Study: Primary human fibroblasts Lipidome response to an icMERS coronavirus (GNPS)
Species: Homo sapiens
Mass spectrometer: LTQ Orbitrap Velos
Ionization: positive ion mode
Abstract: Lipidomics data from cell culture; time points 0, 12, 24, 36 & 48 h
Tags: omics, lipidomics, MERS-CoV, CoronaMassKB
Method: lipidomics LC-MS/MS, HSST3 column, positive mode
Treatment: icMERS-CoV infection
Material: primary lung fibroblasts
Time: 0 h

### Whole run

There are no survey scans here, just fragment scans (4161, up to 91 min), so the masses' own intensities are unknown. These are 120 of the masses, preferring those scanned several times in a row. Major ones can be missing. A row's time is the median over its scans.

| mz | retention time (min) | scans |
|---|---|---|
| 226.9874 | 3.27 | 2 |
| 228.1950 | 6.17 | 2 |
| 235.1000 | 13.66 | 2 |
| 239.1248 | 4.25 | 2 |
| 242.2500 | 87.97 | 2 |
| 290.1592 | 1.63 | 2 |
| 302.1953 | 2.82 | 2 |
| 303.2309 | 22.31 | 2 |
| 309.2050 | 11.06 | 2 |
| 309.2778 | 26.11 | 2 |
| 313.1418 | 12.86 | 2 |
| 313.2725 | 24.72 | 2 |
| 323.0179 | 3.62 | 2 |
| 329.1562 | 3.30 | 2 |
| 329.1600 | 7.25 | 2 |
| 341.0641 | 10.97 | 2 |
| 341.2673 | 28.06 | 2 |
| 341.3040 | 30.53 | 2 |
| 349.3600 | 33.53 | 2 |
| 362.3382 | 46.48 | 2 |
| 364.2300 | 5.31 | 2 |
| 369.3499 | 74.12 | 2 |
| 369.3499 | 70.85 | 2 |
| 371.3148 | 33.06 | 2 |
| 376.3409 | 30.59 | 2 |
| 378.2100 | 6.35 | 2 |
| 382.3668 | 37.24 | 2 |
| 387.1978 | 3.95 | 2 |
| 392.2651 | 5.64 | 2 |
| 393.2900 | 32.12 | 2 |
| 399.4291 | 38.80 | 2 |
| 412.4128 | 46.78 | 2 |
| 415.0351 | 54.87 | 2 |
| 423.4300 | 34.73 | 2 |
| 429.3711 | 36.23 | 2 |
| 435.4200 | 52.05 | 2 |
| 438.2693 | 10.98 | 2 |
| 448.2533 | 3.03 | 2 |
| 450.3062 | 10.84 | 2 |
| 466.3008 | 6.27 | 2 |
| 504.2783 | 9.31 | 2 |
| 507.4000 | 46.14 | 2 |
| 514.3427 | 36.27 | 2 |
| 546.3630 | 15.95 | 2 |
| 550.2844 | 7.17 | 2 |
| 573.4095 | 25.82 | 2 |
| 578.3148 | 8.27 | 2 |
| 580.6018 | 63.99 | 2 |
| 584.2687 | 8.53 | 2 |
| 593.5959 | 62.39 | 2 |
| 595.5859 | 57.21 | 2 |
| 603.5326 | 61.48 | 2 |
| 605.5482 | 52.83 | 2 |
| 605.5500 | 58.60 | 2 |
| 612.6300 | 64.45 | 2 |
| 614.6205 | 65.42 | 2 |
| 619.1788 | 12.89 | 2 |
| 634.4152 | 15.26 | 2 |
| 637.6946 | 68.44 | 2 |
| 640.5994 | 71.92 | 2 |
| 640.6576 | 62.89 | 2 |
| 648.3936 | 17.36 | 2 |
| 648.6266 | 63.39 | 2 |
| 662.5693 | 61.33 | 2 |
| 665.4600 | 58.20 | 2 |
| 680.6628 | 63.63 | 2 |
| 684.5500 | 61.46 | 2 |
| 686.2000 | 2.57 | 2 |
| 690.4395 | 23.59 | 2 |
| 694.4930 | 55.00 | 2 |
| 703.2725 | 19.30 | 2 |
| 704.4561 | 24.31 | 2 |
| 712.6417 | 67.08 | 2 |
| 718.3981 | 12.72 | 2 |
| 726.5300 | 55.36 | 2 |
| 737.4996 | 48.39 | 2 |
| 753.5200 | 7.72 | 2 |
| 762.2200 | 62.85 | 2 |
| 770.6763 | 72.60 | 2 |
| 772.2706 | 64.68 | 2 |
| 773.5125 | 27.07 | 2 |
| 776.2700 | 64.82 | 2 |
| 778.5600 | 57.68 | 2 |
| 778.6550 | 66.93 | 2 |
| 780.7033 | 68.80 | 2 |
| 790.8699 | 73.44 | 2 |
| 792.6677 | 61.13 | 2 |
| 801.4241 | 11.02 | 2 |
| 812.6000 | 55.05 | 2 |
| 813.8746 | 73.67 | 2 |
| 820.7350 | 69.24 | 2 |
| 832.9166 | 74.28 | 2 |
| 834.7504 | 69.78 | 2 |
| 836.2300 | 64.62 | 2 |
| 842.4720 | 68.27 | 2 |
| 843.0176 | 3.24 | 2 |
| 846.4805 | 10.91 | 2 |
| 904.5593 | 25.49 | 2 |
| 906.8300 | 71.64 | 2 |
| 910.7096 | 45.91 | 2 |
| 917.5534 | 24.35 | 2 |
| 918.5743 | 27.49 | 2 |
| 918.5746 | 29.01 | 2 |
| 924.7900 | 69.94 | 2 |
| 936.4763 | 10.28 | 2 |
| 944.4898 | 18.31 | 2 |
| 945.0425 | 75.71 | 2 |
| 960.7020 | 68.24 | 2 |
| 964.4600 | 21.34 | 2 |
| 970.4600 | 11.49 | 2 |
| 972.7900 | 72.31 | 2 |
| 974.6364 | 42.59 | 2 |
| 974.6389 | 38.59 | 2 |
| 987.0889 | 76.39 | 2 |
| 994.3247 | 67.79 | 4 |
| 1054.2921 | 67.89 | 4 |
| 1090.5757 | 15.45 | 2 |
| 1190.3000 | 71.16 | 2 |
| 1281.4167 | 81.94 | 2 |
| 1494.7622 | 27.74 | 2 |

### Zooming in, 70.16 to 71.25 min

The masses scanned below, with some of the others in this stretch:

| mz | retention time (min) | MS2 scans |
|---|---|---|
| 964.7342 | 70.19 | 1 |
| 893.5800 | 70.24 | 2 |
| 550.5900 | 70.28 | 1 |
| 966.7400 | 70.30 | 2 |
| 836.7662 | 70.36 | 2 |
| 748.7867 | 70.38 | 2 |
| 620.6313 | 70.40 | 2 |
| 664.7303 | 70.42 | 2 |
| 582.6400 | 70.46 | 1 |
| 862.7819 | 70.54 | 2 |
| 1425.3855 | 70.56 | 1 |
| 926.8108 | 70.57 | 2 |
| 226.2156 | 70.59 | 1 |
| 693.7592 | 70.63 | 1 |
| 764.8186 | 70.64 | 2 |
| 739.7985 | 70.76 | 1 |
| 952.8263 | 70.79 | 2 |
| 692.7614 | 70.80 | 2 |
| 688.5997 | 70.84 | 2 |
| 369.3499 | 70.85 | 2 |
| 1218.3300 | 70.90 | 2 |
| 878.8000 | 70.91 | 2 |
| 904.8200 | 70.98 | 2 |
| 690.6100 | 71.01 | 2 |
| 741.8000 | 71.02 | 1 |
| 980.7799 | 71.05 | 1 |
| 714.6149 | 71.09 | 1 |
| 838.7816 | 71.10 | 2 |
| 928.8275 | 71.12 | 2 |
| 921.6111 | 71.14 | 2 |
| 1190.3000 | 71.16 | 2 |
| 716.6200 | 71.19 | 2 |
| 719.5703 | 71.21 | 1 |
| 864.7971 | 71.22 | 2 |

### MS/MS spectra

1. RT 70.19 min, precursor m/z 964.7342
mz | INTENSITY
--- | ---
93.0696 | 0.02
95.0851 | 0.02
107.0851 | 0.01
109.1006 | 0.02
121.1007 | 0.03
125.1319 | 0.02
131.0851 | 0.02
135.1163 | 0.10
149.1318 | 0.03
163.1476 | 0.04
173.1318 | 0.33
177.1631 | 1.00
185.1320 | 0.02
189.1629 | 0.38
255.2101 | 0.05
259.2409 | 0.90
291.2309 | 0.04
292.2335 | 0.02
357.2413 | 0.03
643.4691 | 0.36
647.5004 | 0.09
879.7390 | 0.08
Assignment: Ion formula probably C63H98NO6+. Confidence 0.51.
Peaks:
- m/z 647.5004 C43H67O4+
- m/z 643.4691 C43H63O4+
- m/z 291.2309 C19H31O2+
- m/z 259.2409 C19H31+
- m/z 255.2101 C19H27+
- m/z 189.1629 C14H21+
- m/z 177.1631 C13H21+
- m/z 173.1318 C13H17+
- m/z 135.1163 C10H15+

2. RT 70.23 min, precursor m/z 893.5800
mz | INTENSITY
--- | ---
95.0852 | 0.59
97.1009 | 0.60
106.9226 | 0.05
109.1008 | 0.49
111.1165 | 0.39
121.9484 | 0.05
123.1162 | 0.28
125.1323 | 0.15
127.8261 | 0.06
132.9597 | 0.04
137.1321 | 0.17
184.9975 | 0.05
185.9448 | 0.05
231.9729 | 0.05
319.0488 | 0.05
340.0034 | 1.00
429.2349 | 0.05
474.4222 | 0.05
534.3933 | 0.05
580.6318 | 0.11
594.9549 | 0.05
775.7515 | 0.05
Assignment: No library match. Formula: undetermined. Low-mass fragments fit 137.1321 C10H17+, 125.1323 C9H17+, 123.1162 C9H15+, 111.1165 C8H15+, 109.1008 C8H13+, 97.1009 C7H13+, 95.0852 C7H11+.

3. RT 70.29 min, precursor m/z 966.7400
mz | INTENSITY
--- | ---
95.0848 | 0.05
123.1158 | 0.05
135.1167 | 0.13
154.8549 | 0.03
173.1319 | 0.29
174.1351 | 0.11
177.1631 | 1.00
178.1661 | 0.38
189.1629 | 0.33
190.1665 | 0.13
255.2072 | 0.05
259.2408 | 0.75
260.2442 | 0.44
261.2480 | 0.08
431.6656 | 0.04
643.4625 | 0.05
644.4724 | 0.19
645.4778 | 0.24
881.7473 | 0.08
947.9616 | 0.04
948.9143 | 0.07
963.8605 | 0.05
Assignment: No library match. Formula: undetermined. Low-mass fragments fit 173.1319 C13H17+, 135.1167 C10H15+, 123.1158 C9H15+, 95.0848 C7H11+.

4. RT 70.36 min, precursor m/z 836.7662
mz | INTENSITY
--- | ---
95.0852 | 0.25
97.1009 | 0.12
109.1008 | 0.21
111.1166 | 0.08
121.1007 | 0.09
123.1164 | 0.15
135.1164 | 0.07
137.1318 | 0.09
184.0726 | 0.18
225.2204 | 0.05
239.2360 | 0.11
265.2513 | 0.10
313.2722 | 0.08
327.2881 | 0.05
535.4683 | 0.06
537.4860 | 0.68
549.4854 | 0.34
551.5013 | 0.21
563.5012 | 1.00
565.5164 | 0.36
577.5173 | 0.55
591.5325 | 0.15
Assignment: Lipid: TG 49:1 (C52H98O6, [M+NH4]+). Sum composition; the individual chains are not resolved.
Peaks:
- m/z 591.5325 C38H71O4+
- m/z 577.5173 C37H69O4+
- m/z 565.5164 C36H69O4+
- m/z 563.5012 C36H67O4+
- m/z 551.5013 C35H67O4+
- m/z 549.4854 C35H65O4+
- m/z 537.4860 C34H65O4+
- m/z 535.4683 C34H63O4+
- m/z 327.2881 C20H39O3+
- m/z 313.2722 C19H37O3+
- m/z 265.2513 C18H33O+
- m/z 239.2360 C16H31O+
- m/z 225.2204 C15H29O+
- m/z 137.1318 C10H17+
- m/z 135.1164 C10H15+
- m/z 123.1164 C9H15+
- m/z 121.1007 C9H13+
- m/z 111.1166 C8H15+
- m/z 109.1008 C8H13+
- m/z 97.1009 C7H13+
- m/z 95.0852 C7H11+

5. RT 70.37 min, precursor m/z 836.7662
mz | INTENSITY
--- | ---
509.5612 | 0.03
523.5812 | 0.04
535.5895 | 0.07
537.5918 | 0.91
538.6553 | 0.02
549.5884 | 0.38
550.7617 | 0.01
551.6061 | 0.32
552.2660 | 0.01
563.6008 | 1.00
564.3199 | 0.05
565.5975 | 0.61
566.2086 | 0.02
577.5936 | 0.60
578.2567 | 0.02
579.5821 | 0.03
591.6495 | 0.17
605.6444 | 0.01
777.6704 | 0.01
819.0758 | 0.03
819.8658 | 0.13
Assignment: Ion formula C52H102NO6+; adduct and structure open. A better scan would help confirm this.

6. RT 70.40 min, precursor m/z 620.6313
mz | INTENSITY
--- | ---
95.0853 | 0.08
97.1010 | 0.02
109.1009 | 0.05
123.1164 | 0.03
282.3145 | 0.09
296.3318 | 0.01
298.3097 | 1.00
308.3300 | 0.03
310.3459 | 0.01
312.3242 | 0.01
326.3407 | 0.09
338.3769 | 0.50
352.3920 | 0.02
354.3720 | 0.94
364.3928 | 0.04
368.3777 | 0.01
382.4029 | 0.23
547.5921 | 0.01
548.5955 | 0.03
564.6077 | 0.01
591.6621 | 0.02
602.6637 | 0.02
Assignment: Ion formula C41H82NO2+; adduct and structure open. Confidence 0.97.
Peaks:
- m/z 382.4029 C25H52NO+
- m/z 364.3928 C25H50N+
- m/z 354.3720 C23H48NO+
- m/z 338.3769 C23H48N+
- m/z 326.3407 C21H44NO+
- m/z 298.3097 C19H40NO+
- m/z 282.3145 C19H40N+
- m/z 109.1009 C8H13+
- m/z 95.0853 C7H11+

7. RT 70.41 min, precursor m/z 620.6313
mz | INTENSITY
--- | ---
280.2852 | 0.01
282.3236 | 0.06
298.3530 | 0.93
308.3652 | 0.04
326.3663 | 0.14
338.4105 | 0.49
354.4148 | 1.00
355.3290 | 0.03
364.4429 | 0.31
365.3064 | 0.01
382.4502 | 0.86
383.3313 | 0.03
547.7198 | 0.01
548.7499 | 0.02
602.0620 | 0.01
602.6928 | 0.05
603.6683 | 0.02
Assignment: Ion formula C41H82NO2+; adduct and structure open. A better scan would help confirm this. Much of the strong signal is not assigned to this ion.

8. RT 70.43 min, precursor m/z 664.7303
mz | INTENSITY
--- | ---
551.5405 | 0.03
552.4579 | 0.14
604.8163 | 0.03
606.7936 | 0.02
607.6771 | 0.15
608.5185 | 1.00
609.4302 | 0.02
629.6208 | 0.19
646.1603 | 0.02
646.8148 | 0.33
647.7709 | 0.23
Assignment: Likely inorganic or metal-containing ion. Confidence 0.65.

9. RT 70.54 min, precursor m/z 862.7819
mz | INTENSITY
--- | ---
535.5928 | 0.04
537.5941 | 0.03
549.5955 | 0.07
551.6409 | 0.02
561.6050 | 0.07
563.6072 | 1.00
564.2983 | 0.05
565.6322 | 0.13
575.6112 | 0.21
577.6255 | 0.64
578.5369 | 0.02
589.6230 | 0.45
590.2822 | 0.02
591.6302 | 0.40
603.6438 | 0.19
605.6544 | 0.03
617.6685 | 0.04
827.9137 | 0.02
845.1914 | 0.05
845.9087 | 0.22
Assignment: Ion formula probably C54H104NO6+. A better scan would help confirm this. Confidence 0.70.
Peaks:
- m/z 603.6438 C42H83O+
- m/z 589.6230 C41H81O+
- m/z 577.6255 C40H81O+
- m/z 575.6112 C40H79O+
- m/z 549.5955 C38H77O+

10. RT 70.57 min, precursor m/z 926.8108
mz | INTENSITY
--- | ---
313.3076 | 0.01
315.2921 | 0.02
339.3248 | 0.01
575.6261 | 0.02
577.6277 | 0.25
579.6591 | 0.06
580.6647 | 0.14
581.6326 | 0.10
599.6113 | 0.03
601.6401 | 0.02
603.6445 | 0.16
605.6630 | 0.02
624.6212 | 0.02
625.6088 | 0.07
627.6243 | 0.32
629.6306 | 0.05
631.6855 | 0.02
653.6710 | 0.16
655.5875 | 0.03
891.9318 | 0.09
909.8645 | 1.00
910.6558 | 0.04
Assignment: Ion formula probably C59H108NO6+.

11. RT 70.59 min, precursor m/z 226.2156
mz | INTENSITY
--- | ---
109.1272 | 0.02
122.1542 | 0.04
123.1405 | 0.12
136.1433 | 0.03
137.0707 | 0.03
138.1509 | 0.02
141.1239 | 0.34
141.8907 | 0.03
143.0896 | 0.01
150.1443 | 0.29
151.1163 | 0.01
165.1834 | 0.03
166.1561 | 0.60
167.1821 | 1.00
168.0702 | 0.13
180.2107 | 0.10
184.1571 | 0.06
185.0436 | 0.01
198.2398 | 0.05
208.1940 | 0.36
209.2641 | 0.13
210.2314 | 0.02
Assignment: Ion formula probably C14H28NO+. A better scan would help confirm this. Much of the strong signal is not assigned to this ion.

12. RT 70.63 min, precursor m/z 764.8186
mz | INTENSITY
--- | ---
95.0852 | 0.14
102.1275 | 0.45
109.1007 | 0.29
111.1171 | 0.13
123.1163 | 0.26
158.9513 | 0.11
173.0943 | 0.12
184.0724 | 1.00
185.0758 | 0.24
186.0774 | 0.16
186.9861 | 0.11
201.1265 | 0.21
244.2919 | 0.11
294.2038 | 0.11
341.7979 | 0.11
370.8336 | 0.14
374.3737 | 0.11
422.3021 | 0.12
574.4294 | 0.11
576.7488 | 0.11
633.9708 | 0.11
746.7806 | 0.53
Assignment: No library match. Formula: undetermined. Low-mass fragments fit 123.1163 C9H15+, 111.1171 C8H15+, 109.1007 C8H13+, 102.1275 C6H16N+, 95.0852 C7H11+.

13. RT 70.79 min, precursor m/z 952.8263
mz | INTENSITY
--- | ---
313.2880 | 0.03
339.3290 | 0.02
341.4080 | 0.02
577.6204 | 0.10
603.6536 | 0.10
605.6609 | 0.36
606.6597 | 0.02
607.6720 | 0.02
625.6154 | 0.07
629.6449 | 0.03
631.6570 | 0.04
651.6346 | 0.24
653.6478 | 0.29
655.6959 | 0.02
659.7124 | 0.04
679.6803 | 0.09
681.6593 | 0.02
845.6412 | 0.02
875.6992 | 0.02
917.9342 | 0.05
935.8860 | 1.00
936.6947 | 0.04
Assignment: Ion formula C61H110NO6+; adduct and structure open. A better scan would help confirm this. Much of the strong signal is not assigned to this ion.

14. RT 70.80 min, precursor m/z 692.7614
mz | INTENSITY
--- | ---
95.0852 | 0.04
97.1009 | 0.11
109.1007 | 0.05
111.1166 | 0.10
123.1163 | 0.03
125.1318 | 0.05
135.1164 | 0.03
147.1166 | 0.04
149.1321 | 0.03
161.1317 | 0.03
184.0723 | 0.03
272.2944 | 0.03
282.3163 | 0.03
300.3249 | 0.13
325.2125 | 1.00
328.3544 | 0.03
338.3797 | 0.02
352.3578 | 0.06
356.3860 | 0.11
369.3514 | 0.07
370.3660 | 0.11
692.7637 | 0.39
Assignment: Likely inorganic or metal-containing ion. A better scan would help confirm this. Confidence 0.69.

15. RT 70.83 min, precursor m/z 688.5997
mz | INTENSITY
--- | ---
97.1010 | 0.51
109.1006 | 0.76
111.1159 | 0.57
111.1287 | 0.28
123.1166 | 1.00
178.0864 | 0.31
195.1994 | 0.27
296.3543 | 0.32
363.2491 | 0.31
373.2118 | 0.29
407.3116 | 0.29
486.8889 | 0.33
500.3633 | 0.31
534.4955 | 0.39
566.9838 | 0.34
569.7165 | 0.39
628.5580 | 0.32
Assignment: Ion formula probably C47H78NO2+.

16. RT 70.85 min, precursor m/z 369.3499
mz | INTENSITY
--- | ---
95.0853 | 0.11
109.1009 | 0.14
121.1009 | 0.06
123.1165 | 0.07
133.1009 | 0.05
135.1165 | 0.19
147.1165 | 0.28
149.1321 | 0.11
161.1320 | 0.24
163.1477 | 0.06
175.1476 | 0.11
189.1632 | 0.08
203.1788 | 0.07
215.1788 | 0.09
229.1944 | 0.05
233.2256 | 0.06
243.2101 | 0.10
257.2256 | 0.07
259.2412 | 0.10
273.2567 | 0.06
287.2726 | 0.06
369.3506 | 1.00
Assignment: Ion formula C27H45+; adduct and structure open. Confidence 1.00. Likely class: Steroids and steroid derivatives.
Peaks:
- m/z 369.3506 C27H45+ (precursor)
- m/z 287.2726 C21H35+
- m/z 273.2567 C20H33+
- m/z 259.2412 C19H31+
- m/z 257.2256 C19H29+
- m/z 243.2101 C18H27+
- m/z 233.2256 C17H29+
- m/z 229.1944 C17H25+
- m/z 215.1788 C16H23+
- m/z 203.1788 C15H23+
- m/z 189.1632 C14H21+
- m/z 175.1476 C13H19+
- m/z 163.1477 C12H19+
- m/z 161.1320 C12H17+
- m/z 149.1321 C11H17+
- m/z 147.1165 C11H15+
- m/z 135.1165 C10H15+
- m/z 133.1009 C10H13+
- m/z 123.1165 C9H15+
- m/z 121.1009 C9H13+
- m/z 109.1009 C8H13+
- m/z 95.0853 C7H11+

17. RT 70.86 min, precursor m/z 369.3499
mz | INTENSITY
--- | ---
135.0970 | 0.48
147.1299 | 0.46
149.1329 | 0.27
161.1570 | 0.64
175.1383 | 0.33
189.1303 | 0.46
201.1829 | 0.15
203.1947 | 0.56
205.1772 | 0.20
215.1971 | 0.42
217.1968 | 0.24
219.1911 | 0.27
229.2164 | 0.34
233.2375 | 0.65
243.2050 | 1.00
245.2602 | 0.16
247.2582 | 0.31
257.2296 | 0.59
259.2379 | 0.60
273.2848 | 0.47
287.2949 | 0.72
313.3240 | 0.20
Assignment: Ion formula C27H45+; adduct and structure open. A better scan would help confirm this. Much of the strong signal is not assigned to this ion.

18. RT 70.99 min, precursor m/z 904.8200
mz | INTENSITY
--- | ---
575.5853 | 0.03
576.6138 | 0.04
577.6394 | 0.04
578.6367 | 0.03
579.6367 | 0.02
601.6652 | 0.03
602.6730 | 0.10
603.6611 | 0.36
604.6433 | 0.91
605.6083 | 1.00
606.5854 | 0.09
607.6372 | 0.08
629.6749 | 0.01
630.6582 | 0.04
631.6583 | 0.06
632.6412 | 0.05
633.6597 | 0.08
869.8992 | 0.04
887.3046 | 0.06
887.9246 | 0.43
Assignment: Ion formula probably C57H108NO6+. The selected precursor is its M+2 isotope peak.

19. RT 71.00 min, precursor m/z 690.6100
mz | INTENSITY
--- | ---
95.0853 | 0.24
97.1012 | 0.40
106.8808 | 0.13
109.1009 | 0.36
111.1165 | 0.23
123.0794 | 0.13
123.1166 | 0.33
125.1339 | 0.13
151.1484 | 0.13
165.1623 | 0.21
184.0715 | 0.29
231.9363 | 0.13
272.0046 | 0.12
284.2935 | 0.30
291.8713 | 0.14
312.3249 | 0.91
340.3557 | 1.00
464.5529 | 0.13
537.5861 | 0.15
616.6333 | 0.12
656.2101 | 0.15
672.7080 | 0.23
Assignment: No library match. Formula: undetermined. Low-mass fragments fit 151.1484 C11H19+, 123.1166 C9H15+, 111.1165 C8H15+, 109.1009 C8H13+, 97.1012 C7H13+, 95.0853 C7H11+.

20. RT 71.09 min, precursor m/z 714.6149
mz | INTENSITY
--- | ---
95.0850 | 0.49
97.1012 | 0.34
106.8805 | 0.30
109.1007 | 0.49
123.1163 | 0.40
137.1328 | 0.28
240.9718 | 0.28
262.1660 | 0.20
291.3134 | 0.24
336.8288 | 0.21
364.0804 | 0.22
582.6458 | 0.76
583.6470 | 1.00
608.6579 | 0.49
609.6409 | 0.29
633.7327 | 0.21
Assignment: Ion formula C49H80NO2+; adduct and structure open. A better scan would help confirm this.

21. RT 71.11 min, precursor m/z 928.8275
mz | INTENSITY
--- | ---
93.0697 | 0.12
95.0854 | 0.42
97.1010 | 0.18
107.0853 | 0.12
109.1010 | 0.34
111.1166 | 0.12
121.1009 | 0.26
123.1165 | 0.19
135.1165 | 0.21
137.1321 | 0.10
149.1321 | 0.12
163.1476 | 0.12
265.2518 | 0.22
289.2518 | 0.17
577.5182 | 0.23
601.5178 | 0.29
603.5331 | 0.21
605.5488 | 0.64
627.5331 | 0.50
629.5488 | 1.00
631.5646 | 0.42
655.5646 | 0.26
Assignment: Level 3: TG 56:4 | C59H106O6 | [M+NH4]+. Only the total of carbons and double bonds is known.
Peaks:
- m/z 655.5646 C43H75O4+
- m/z 631.5646 C41H75O4+
- m/z 629.5488 C41H73O4+
- m/z 627.5331 C41H71O4+
- m/z 605.5488 C39H73O4+
- m/z 603.5331 C39H71O4+
- m/z 601.5178 C39H69O4+
- m/z 577.5182 C37H69O4+
- m/z 289.2518 C20H33O+
- m/z 265.2518 C18H33O+
- m/z 163.1476 C12H19+
- m/z 149.1321 C11H17+
- m/z 137.1321 C10H17+
- m/z 135.1165 C10H15+
- m/z 123.1165 C9H15+
- m/z 121.1009 C9H13+
- m/z 111.1166 C8H15+
- m/z 109.1010 C8H13+
- m/z 107.0853 C8H11+
- m/z 97.1010 C7H13+
- m/z 95.0854 C7H11+
- m/z 93.0697 C7H9+

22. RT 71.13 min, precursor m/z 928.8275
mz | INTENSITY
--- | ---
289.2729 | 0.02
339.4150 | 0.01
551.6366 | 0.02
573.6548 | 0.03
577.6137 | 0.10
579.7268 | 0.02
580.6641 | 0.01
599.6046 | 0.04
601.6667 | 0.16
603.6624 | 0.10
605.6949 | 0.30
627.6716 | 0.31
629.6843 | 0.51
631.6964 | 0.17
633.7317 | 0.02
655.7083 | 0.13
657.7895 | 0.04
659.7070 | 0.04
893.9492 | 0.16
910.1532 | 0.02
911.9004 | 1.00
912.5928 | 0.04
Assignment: Ion formula probably C59H110NO6+.

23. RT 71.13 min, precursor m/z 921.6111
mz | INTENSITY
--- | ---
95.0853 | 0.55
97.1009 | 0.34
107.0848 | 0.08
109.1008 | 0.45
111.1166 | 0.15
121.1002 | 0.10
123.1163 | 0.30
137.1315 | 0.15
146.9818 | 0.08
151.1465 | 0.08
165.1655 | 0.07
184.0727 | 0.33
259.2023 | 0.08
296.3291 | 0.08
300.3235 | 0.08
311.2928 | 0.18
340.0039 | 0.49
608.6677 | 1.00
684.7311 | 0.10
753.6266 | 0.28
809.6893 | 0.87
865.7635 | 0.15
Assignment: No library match. Formula: undetermined. Low-mass fragments fit 137.1315 C10H17+, 123.1163 C9H15+, 121.1002 C9H13+, 111.1166 C8H15+, 109.1008 C8H13+, 107.0848 C8H11+, 97.1009 C7H13+, 95.0853 C7H11+.

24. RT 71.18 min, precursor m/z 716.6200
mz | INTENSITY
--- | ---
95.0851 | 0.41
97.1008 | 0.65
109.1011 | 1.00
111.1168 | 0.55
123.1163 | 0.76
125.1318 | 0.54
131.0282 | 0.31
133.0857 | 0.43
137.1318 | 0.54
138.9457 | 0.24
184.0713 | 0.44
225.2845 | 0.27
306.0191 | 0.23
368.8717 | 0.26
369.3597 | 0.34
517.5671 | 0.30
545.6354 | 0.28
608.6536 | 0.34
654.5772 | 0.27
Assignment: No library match. Formula: undetermined. Low-mass fragments fit 137.1318 C10H17+, 133.0857 C6H13O3+, 125.1318 C9H17+, 123.1163 C9H15+, 111.1168 C8H15+, 109.1011 C8H13+, 97.1008 C7H13+, 95.0851 C7H11+. Commonly read as 133.0857 (polyethylene glycol unit), though other structures fit.

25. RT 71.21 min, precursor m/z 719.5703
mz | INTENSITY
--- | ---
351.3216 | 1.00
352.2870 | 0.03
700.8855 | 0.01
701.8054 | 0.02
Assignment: A weak lead: CE 22:6, C49H76O2, [M+Na]+. Another ion of the same compound would help confirm this. Confidence 0.66.
Peaks:
- m/z 351.3216 C21H44NaO2+

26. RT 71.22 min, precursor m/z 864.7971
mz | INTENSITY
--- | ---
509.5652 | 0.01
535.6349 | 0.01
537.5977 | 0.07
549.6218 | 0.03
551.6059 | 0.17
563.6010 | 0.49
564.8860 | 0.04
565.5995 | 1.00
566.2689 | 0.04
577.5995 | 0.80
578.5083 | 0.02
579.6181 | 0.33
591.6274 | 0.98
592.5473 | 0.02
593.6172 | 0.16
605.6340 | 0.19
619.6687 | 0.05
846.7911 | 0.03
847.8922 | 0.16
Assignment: Ion formula probably C54H106NO6+. A better scan would help confirm this.

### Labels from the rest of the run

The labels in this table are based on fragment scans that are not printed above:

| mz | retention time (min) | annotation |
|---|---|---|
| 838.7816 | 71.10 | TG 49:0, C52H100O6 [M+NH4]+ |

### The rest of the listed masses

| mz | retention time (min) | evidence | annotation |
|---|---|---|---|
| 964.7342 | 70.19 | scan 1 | tentatively C63H98NO6+ |
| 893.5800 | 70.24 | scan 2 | unknown |
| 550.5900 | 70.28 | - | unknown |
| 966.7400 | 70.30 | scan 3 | unknown |
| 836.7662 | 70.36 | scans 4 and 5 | TG 49:1, C52H98O6 [M+NH4]+ |
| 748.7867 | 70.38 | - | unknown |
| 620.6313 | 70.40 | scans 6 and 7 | C41H82NO2+ |
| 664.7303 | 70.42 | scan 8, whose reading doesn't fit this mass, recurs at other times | unknown (perhaps background, or a peak's tail) |
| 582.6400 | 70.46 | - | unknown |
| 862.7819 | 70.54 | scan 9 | tentatively C54H104NO6+ |
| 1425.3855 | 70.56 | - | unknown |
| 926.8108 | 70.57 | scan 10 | tentatively C59H108NO6+ |
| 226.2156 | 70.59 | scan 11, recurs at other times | tentatively C14H28NO+ (the spectrum may be mixed) (perhaps background, or a peak's tail) |
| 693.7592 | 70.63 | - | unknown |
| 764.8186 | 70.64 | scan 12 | unknown |
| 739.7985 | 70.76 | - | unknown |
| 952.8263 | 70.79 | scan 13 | probably C61H110NO6+ (the spectrum may be mixed) |
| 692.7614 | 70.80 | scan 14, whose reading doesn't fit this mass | unknown |
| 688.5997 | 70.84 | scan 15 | tentatively C47H78NO2+ |
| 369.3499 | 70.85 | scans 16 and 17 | C27H45+ |
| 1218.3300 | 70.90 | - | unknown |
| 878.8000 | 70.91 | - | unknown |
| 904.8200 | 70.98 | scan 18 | perhaps an isotope peak of C57H108NO6+ |
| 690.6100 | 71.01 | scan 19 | unknown |
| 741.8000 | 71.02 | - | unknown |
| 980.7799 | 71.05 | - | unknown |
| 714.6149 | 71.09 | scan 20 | probably C49H80NO2+ |
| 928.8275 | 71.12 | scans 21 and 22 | TG 56:4, C59H106O6 [M+NH4]+ |
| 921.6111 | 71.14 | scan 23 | unknown |
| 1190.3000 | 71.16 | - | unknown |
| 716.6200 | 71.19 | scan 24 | unknown |
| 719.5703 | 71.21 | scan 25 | tentatively CE 22:6, C49H76O2 [M+Na]+ |
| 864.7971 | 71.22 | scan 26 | tentatively C54H106NO6+ |